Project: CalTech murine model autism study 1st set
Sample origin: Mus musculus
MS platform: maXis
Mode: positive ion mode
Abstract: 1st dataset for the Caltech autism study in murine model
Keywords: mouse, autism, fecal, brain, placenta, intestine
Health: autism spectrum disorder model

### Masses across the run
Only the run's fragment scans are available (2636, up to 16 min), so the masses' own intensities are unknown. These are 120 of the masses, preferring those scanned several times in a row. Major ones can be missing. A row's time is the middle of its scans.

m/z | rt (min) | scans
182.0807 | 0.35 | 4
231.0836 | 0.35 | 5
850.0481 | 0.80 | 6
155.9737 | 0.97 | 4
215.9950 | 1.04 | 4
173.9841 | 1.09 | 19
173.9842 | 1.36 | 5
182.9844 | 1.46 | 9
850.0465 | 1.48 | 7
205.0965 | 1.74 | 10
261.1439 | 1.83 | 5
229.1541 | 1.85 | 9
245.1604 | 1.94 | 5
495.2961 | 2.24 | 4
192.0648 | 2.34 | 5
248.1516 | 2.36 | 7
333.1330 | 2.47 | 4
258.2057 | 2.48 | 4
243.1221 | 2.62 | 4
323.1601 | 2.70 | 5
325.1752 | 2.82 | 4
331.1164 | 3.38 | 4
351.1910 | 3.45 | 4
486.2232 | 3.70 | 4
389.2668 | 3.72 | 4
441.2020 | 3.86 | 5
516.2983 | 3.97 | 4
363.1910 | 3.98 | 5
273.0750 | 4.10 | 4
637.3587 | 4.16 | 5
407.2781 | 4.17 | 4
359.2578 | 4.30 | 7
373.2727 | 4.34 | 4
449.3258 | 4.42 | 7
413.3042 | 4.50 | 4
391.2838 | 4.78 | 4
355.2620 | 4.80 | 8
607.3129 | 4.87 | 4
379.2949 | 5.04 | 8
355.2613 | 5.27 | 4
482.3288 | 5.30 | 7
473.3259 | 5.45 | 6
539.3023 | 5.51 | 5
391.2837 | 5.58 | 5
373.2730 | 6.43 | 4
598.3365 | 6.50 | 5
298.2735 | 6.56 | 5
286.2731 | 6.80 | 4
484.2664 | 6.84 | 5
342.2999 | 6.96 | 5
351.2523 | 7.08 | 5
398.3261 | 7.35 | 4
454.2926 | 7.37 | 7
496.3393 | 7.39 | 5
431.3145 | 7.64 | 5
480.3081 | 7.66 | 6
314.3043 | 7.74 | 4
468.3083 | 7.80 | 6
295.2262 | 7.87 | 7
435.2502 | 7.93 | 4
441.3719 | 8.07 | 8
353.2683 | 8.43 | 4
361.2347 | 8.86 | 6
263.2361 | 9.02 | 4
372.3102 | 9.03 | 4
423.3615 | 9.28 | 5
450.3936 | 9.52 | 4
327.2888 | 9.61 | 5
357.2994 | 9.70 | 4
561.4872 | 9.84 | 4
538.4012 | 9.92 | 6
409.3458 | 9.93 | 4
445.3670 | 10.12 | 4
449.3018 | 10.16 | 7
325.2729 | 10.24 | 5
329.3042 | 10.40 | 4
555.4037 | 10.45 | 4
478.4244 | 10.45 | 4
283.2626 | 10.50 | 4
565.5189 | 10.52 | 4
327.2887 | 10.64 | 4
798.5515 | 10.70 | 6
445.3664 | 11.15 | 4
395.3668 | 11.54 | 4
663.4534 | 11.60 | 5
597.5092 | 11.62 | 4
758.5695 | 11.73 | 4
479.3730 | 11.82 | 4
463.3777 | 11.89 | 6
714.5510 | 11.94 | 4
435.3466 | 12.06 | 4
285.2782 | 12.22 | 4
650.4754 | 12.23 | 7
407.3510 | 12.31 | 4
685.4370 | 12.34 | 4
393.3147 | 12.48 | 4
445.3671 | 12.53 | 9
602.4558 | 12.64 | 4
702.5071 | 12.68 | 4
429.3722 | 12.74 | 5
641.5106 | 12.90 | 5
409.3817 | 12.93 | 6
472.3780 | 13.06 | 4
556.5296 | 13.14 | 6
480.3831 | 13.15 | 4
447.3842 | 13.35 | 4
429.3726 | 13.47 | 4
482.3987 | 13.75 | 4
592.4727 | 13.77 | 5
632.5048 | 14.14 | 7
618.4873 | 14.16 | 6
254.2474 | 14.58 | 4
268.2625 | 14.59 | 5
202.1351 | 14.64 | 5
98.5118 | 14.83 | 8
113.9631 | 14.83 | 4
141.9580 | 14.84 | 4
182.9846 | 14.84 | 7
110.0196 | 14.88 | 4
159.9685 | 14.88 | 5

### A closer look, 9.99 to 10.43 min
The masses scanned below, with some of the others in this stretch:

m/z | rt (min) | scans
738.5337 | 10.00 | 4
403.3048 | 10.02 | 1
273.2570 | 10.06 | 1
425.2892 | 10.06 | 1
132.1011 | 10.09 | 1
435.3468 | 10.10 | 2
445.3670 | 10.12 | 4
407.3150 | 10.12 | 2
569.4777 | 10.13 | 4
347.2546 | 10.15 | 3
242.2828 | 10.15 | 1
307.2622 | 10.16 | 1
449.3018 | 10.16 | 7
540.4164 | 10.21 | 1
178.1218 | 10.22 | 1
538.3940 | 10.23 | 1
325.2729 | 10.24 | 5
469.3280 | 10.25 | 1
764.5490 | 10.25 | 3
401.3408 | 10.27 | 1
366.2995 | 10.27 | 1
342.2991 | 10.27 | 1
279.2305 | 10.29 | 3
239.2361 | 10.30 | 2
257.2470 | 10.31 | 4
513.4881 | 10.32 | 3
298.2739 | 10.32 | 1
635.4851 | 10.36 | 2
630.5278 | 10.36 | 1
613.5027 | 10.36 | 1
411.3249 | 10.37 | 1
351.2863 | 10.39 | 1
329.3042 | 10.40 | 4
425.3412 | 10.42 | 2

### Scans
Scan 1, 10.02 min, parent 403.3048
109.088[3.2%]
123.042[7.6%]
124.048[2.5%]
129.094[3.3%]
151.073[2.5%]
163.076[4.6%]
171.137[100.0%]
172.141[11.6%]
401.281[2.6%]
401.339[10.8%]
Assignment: [M+H]+ of C22H42O6; a weak lead is Triethylene glycol bis(2-ethylhexanoate), CCCCC(CC)C(=O)OCCOCCOCCOC(=O)C(CC)CCCC or something close to it. This scan alone may not settle the call. (p = 0.53).
Fragment ions: 171.137 C10H19O2+
Ranked candidates for C22H42O6 [M+H]+: Triethylene glycol bis(2-ethylhexanoate), CCCCC(CC)C(=O)OCCOCCOCCOC(=O)C(CC)CCCC 0.27; CCCCC(CC)C(=O)OC(C)OCCOC(C)OC(=O)C(CC)CCCC 0.04; none of these 0.69

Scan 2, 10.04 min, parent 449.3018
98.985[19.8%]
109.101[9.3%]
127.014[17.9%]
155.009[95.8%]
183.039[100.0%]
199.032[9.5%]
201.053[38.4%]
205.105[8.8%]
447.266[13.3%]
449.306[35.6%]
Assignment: Small ions: 109.101 C8H13+.

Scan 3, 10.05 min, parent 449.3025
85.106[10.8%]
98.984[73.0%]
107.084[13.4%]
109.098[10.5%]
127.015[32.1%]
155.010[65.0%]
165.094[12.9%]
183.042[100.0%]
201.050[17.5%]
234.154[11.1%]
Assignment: Tentative composition C23H46O6P+. (p = 0.59).
Fragment ions: 98.984 H4O4P+; 127.015 C2H8O4P+; 155.010 C3H8O5P+; 183.042 C5H12O5P+
Ranked candidates for C23H45O6P [M+H]+: CCCCCCCCC=CCCCCCCCC1OCC(COP(=O)(OC)OC)O1 0.21; none of these 0.79

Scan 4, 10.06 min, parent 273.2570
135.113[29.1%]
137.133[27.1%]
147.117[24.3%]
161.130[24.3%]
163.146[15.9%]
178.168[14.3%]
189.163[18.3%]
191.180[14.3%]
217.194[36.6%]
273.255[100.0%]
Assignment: The ion at 137.133 would be the monomer if this is a proton-bound dimer. Losses from the precursor: C4H8 to 217.194. Small ions: 147.117 C11H15+, 137.133 C10H17+.

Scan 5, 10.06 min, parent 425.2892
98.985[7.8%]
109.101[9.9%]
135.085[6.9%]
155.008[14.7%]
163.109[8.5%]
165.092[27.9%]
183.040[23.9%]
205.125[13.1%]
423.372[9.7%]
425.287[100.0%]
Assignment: Small ions: 109.101 C8H13+.

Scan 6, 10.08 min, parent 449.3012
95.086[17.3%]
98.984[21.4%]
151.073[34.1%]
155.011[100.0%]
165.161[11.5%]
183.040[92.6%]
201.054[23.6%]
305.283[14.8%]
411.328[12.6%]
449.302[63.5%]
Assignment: Unknown.

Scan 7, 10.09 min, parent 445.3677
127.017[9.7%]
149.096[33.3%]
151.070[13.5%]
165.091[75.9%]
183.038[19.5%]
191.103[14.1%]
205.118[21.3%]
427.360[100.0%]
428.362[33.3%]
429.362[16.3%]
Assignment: Ion C29H49O3+, likely [M+H]+ of C29H48O3; structure open.

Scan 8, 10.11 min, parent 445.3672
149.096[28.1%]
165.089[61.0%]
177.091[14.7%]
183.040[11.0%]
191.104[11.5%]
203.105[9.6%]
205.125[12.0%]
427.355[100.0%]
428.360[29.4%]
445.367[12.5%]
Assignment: Tentative composition C29H49O3+. Another ion of the same compound would help confirm this. (p = 0.74).
Fragment ions: 149.096 C10H13O+; 177.091 C11H13O2+; 427.355 C29H47O2+ (H2O lost); 445.367 C29H49O3+ precursor

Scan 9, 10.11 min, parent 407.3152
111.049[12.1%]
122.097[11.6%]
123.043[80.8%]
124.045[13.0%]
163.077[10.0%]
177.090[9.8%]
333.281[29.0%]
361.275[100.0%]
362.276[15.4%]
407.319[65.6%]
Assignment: Small ions: 122.097 C8H12N+.

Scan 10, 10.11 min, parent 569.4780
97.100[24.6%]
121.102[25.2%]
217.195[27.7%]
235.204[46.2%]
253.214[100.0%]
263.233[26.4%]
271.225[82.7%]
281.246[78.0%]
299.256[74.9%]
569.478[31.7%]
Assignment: Tentative composition C34H65O6+. (p = 0.69).
Fragment ions: 121.102 C9H13+; 217.195 C16H25+; 235.204 C16H27O+; 253.214 C16H29O2+; 271.225 C16H31O3+; 281.246 C18H33O2+; 299.256 C18H35O3+; 569.478 C34H65O6+ precursor

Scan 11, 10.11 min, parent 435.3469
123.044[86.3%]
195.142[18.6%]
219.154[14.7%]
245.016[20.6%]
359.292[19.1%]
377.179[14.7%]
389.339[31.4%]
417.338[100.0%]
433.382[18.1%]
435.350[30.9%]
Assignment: Tentative composition C27H47O4+.

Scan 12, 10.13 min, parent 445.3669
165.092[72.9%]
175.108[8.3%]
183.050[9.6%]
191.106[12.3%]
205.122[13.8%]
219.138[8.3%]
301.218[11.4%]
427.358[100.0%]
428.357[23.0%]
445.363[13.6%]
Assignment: Tentative composition C29H49O3+. Another ion of the same compound would help confirm this. (p = 0.76).
Fragment ions: 191.106 C12H15O2+; 205.122 C13H17O2+; 219.138 C14H19O2+; 427.358 C29H47O2+ (H2O lost); 445.363 C29H49O3+ precursor

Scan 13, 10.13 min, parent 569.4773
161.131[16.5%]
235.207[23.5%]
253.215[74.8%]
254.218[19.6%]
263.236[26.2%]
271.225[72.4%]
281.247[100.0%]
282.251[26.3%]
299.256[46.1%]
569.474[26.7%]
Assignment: Not annotated.

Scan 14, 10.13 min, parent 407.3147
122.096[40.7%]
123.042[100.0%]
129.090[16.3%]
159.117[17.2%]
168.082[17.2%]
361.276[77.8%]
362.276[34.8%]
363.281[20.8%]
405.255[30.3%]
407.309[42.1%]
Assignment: Tentative composition C25H43O4+. Much of the strong signal is not assigned to this ion.

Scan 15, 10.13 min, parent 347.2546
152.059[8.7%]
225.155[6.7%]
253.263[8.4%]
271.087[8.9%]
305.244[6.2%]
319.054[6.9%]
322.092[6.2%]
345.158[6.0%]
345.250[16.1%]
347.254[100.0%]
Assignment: Tentative composition C20H36NaO3+. Another ion of the same compound would help confirm this.

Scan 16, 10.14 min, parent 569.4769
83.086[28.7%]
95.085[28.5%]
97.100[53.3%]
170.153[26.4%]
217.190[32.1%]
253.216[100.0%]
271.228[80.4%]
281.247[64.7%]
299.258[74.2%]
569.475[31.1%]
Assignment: Small ions: 95.085 C7H11+, 83.086 C6H11+.

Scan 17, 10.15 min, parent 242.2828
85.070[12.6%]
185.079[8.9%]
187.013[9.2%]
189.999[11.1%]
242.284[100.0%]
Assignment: Tentative composition C16H36N+. This scan alone may not settle the call.

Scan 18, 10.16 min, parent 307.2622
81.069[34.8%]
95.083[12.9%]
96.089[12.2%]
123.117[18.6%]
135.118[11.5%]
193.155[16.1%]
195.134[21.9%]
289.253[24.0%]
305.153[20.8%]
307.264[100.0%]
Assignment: The ion is C20H35O2+.

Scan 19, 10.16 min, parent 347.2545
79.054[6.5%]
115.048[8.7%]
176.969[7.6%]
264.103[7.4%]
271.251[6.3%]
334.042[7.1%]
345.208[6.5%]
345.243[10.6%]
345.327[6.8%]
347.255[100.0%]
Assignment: The ion is C20H36NaO3+. Another ion of the same compound would help confirm this.

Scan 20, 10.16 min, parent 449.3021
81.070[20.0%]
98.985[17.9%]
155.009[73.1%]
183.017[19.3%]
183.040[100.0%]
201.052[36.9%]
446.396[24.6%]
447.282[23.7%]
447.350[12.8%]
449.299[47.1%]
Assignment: Tentative composition C23H46O6P+.

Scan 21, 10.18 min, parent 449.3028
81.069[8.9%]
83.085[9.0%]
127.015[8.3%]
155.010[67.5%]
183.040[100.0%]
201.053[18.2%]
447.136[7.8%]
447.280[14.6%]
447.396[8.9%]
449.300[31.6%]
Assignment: Small ions: 83.085 C6H11+, 81.069 C6H9+.

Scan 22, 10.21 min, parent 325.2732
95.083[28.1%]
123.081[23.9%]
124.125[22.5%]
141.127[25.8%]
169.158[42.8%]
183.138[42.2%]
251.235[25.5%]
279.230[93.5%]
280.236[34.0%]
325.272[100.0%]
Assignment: Tentative composition C20H37O3+. (p = 0.83).
Fragment ions: 141.127 C9H17O+; 169.158 C11H21O+; 183.138 C11H19O2+; 251.235 C17H31O+ (C3H6O2 lost); 279.230 C18H31O2+ (C2H6O lost); 325.272 C20H37O3+ precursor

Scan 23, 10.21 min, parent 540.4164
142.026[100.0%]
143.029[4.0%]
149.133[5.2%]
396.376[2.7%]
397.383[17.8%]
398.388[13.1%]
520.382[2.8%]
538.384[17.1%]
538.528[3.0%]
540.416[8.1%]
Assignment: Ion C31H59NO4P+, likely [M+H]+ of C31H58NO4P; structure open. (p = 0.76).
Fragment ions: 142.026 C2H9NO4P+; 149.133 C11H17+; 397.383 C29H49+; 540.416 C31H59NO4P+ precursor
Ranked candidates for C31H58NO4P [M+H]+: CCC(CCC(C)C1CCC2C3CCC4CC(OP(=O)(O)OCCN)CCC4(C)C3CCC12C)C(C)C 0.48; none of these 0.52

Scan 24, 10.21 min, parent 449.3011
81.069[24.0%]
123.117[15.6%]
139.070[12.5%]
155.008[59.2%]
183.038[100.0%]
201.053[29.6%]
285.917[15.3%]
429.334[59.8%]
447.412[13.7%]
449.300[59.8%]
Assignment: Small ions: 81.069 C6H9+.

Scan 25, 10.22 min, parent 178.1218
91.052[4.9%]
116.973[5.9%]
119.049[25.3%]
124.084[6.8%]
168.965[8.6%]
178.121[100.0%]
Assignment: The ion is C11H16NO+.

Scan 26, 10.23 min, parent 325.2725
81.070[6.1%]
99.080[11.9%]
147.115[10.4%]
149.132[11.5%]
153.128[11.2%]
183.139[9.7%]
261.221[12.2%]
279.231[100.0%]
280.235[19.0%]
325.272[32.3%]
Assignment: A weak lead: FA 18:2;O ethyl ester, C20H36O3, [M+H]+. (p = 0.53).
Fragment ions: 81.070 C6H9+; 99.080 C6H11O+; 149.132 C11H17+; 153.128 C10H17O+; 261.221 C18H29O+; 279.231 C18H31O2+ (C2H6O lost); 325.272 C20H37O3+ precursor

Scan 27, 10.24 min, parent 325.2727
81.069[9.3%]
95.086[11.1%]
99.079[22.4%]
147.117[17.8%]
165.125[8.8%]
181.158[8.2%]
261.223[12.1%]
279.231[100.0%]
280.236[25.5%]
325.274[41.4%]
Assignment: A weak lead: FA 18:2;O ethyl ester, C20H36O3, [M+H]+. (p = 0.54).
Fragment ions: 81.069 C6H9+; 95.086 C7H11+; 99.079 C6H11O+; 181.158 C12H21O+; 279.231 C18H31O2+ (C2H6O lost); 325.274 C20H37O3+ precursor

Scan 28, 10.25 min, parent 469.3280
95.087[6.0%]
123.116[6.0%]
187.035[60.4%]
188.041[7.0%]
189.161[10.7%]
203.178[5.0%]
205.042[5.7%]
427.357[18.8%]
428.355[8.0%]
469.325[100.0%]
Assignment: Tentative composition C28H46NaO4+. (p = 0.61).
Fragment ions: 123.116 C9H15+; 187.035 C9H8NaO3+; 203.178 C15H23+; 469.325 C28H46NaO4+ precursor

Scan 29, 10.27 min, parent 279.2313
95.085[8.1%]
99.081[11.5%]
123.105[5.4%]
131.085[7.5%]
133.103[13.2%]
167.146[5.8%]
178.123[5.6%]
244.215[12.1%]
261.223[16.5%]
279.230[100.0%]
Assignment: Tentative composition C18H31O2+.

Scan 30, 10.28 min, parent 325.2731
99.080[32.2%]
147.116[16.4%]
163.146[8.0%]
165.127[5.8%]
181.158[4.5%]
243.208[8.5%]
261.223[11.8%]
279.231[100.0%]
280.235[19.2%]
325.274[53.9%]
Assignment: A weak lead: FA 18:2;O ethyl ester, C20H36O3, [M+H]+. (p = 0.56).
Fragment ions: 99.080 C6H11O+; 147.116 C11H15+; 165.127 C11H17O+; 181.158 C12H21O+; 279.231 C18H31O2+ (C2H6O lost); 325.274 C20H37O3+ precursor

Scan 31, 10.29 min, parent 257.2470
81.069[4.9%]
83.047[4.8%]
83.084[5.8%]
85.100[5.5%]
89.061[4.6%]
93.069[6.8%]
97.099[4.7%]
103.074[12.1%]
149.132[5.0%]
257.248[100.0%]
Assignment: The ion is C16H33O2+. May be an in-source fragment.

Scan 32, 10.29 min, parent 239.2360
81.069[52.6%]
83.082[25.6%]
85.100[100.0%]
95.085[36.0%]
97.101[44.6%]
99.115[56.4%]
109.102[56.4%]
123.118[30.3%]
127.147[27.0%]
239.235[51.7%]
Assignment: The ion is C16H31O+. May be an in-source fragment.

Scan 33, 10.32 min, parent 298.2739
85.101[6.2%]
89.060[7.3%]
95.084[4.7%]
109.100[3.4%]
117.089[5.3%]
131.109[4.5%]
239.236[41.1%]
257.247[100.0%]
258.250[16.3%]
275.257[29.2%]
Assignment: The ion is C18H36NO2+. (p = 0.95).
Fragment ions: 85.101 C6H13+; 239.236 C16H31O+ (C2H5NO lost); 257.247 C16H33O2+ (C2H3N lost)

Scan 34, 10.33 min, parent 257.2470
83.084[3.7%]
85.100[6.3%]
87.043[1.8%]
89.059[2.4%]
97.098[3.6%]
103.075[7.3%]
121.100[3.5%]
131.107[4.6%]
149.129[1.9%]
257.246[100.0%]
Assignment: The ion is C16H33O2+. May be an in-source fragment.

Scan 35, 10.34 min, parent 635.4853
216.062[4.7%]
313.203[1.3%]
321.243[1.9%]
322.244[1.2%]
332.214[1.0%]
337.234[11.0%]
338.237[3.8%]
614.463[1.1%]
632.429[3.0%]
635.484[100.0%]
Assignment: Tentative composition C36H68NaO7+. This scan alone may not settle the call. (p = 0.79).
Fragment ions: 216.062 C9H12O6+•; 337.234 C18H34NaO4+; 635.484 C36H68NaO7+ precursor

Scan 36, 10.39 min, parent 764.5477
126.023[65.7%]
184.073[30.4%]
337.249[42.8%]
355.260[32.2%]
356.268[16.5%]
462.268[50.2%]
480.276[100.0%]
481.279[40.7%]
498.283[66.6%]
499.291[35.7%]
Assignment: No confident match or formula.

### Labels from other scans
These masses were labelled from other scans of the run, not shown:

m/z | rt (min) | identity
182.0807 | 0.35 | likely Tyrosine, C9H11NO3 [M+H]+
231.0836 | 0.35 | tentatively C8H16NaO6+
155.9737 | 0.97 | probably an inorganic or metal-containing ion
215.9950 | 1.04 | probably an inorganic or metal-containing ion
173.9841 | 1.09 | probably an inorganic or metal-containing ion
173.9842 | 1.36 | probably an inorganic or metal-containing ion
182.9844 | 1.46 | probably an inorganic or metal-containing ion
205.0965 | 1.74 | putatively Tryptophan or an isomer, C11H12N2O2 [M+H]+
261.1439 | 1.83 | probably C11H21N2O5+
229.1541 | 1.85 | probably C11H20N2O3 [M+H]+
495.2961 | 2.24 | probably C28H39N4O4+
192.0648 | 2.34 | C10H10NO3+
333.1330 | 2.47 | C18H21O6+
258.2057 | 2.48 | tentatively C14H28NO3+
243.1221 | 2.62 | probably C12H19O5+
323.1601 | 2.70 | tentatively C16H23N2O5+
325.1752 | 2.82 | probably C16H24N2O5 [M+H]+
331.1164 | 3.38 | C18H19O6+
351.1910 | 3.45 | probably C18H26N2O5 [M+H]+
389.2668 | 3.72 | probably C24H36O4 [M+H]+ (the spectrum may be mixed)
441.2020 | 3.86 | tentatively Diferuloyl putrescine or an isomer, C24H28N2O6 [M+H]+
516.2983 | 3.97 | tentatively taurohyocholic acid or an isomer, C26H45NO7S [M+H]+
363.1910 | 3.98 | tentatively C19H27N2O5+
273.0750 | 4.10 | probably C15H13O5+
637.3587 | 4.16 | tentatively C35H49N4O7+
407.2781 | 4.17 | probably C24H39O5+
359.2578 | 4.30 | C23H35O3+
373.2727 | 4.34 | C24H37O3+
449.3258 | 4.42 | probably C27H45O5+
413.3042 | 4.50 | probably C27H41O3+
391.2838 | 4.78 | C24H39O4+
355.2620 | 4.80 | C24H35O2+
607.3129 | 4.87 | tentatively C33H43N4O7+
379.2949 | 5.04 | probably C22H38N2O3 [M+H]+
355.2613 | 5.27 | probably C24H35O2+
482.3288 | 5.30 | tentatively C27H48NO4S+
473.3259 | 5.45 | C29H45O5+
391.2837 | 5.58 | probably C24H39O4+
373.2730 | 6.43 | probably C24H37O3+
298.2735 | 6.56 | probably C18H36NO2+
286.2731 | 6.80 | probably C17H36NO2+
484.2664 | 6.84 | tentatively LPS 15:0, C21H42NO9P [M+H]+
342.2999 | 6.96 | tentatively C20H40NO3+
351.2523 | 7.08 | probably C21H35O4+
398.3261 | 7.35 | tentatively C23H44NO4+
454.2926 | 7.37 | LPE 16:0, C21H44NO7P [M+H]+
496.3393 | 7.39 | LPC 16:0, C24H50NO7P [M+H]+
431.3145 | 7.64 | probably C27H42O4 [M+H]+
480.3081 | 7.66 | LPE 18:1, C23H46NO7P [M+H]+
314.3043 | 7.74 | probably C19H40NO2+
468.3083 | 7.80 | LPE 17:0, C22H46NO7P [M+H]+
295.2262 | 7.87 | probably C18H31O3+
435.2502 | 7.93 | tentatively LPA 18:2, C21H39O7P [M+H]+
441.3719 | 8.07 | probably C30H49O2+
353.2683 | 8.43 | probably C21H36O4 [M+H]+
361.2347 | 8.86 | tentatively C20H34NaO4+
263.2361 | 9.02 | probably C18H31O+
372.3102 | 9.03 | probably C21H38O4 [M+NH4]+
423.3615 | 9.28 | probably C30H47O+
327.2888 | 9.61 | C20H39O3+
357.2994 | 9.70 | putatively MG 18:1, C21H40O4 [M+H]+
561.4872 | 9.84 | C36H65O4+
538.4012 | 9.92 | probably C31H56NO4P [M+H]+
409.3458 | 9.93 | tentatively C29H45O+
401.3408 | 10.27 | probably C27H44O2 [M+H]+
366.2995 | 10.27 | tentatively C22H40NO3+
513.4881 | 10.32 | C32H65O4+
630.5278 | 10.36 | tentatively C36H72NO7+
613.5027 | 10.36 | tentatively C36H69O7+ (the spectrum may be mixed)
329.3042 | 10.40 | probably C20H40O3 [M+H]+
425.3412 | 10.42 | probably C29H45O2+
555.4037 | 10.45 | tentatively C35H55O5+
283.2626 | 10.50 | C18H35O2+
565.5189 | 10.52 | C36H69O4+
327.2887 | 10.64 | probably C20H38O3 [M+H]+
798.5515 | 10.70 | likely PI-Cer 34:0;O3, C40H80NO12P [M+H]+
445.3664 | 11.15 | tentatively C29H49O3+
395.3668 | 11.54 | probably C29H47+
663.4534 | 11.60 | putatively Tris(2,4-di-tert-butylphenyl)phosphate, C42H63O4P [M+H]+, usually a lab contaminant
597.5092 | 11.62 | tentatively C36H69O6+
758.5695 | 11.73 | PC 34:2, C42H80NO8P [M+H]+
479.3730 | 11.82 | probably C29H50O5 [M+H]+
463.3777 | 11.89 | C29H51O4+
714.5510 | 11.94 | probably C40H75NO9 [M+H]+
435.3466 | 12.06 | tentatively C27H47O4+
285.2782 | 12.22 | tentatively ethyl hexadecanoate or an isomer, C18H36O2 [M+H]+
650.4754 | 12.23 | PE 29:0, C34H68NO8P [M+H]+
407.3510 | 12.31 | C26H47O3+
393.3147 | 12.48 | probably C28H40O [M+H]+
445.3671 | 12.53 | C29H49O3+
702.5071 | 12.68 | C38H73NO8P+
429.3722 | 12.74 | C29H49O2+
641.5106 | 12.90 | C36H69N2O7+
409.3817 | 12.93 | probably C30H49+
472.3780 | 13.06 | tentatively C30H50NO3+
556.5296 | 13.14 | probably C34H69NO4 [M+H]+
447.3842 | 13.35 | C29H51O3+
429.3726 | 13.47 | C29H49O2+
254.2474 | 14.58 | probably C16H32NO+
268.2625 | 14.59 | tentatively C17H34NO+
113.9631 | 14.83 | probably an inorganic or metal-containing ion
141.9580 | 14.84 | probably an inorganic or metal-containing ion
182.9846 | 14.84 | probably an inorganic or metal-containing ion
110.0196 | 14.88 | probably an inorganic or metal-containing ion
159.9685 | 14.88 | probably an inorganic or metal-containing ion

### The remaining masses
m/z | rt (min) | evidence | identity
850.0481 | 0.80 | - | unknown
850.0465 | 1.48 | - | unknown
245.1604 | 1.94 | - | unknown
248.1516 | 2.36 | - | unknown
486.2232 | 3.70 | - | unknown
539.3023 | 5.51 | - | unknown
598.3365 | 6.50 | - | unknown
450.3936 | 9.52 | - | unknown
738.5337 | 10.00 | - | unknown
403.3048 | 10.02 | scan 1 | tentatively Triethylene glycol bis(2-ethylhexanoate) or an isomer, C22H42O6 [M+H]+, usually a lab contaminant
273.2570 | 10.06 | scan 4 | unknown
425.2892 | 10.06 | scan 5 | unknown
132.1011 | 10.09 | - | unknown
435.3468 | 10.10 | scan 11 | tentatively C27H47O4+
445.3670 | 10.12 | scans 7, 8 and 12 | probably C29H48O3 [M+H]+
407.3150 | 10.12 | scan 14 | tentatively C25H43O4+ (the spectrum may be mixed)
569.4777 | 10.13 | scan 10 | tentatively C34H65O6+
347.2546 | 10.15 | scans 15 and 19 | tentatively C20H36NaO3+
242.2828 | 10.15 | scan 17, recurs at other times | tentatively C16H36N+ (perhaps background, or a peak's tail)
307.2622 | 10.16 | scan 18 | probably C20H35O2+
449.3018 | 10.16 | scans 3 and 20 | tentatively C23H46O6P+
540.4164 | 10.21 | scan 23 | probably C31H58NO4P [M+H]+
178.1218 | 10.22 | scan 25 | probably C11H16NO+
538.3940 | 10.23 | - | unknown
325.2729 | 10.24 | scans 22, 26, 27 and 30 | tentatively FA 18:2;O ethyl ester, C20H36O3 [M+H]+
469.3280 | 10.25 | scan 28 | tentatively C28H46NaO4+
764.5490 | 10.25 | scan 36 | unknown
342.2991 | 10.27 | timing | probably [M+NH4]+ of the molecule that gives 325.2729 (tentatively FA 18:2;O ethyl ester)
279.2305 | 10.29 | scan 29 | tentatively C18H31O2+
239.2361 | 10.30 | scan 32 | probably C16H31O+
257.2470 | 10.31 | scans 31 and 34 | probably C16H33O2+
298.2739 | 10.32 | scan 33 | C18H36NO2+
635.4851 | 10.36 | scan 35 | tentatively C36H68NaO7+
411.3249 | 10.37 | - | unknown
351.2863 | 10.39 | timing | probably [M+Na]+ of the molecule that gives 329.3042 (C20H40O3)
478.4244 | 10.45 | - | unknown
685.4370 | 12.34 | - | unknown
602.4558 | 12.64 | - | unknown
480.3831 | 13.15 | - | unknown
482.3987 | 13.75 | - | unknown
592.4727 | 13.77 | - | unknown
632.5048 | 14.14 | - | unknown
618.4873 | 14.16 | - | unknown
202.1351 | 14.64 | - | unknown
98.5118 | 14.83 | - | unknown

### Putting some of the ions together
- At 10.24 min, 2 masses probably come from one molecule, tentatively FA 18:2;O ethyl ester (C20H36O3): 325.2729 [M+H]+ and 342.2991 [M+NH4]+.
- At 10.40 min, 2 masses probably come from one molecule, C20H40O3: 329.3042 [M+H]+ and 351.2863 [M+Na]+.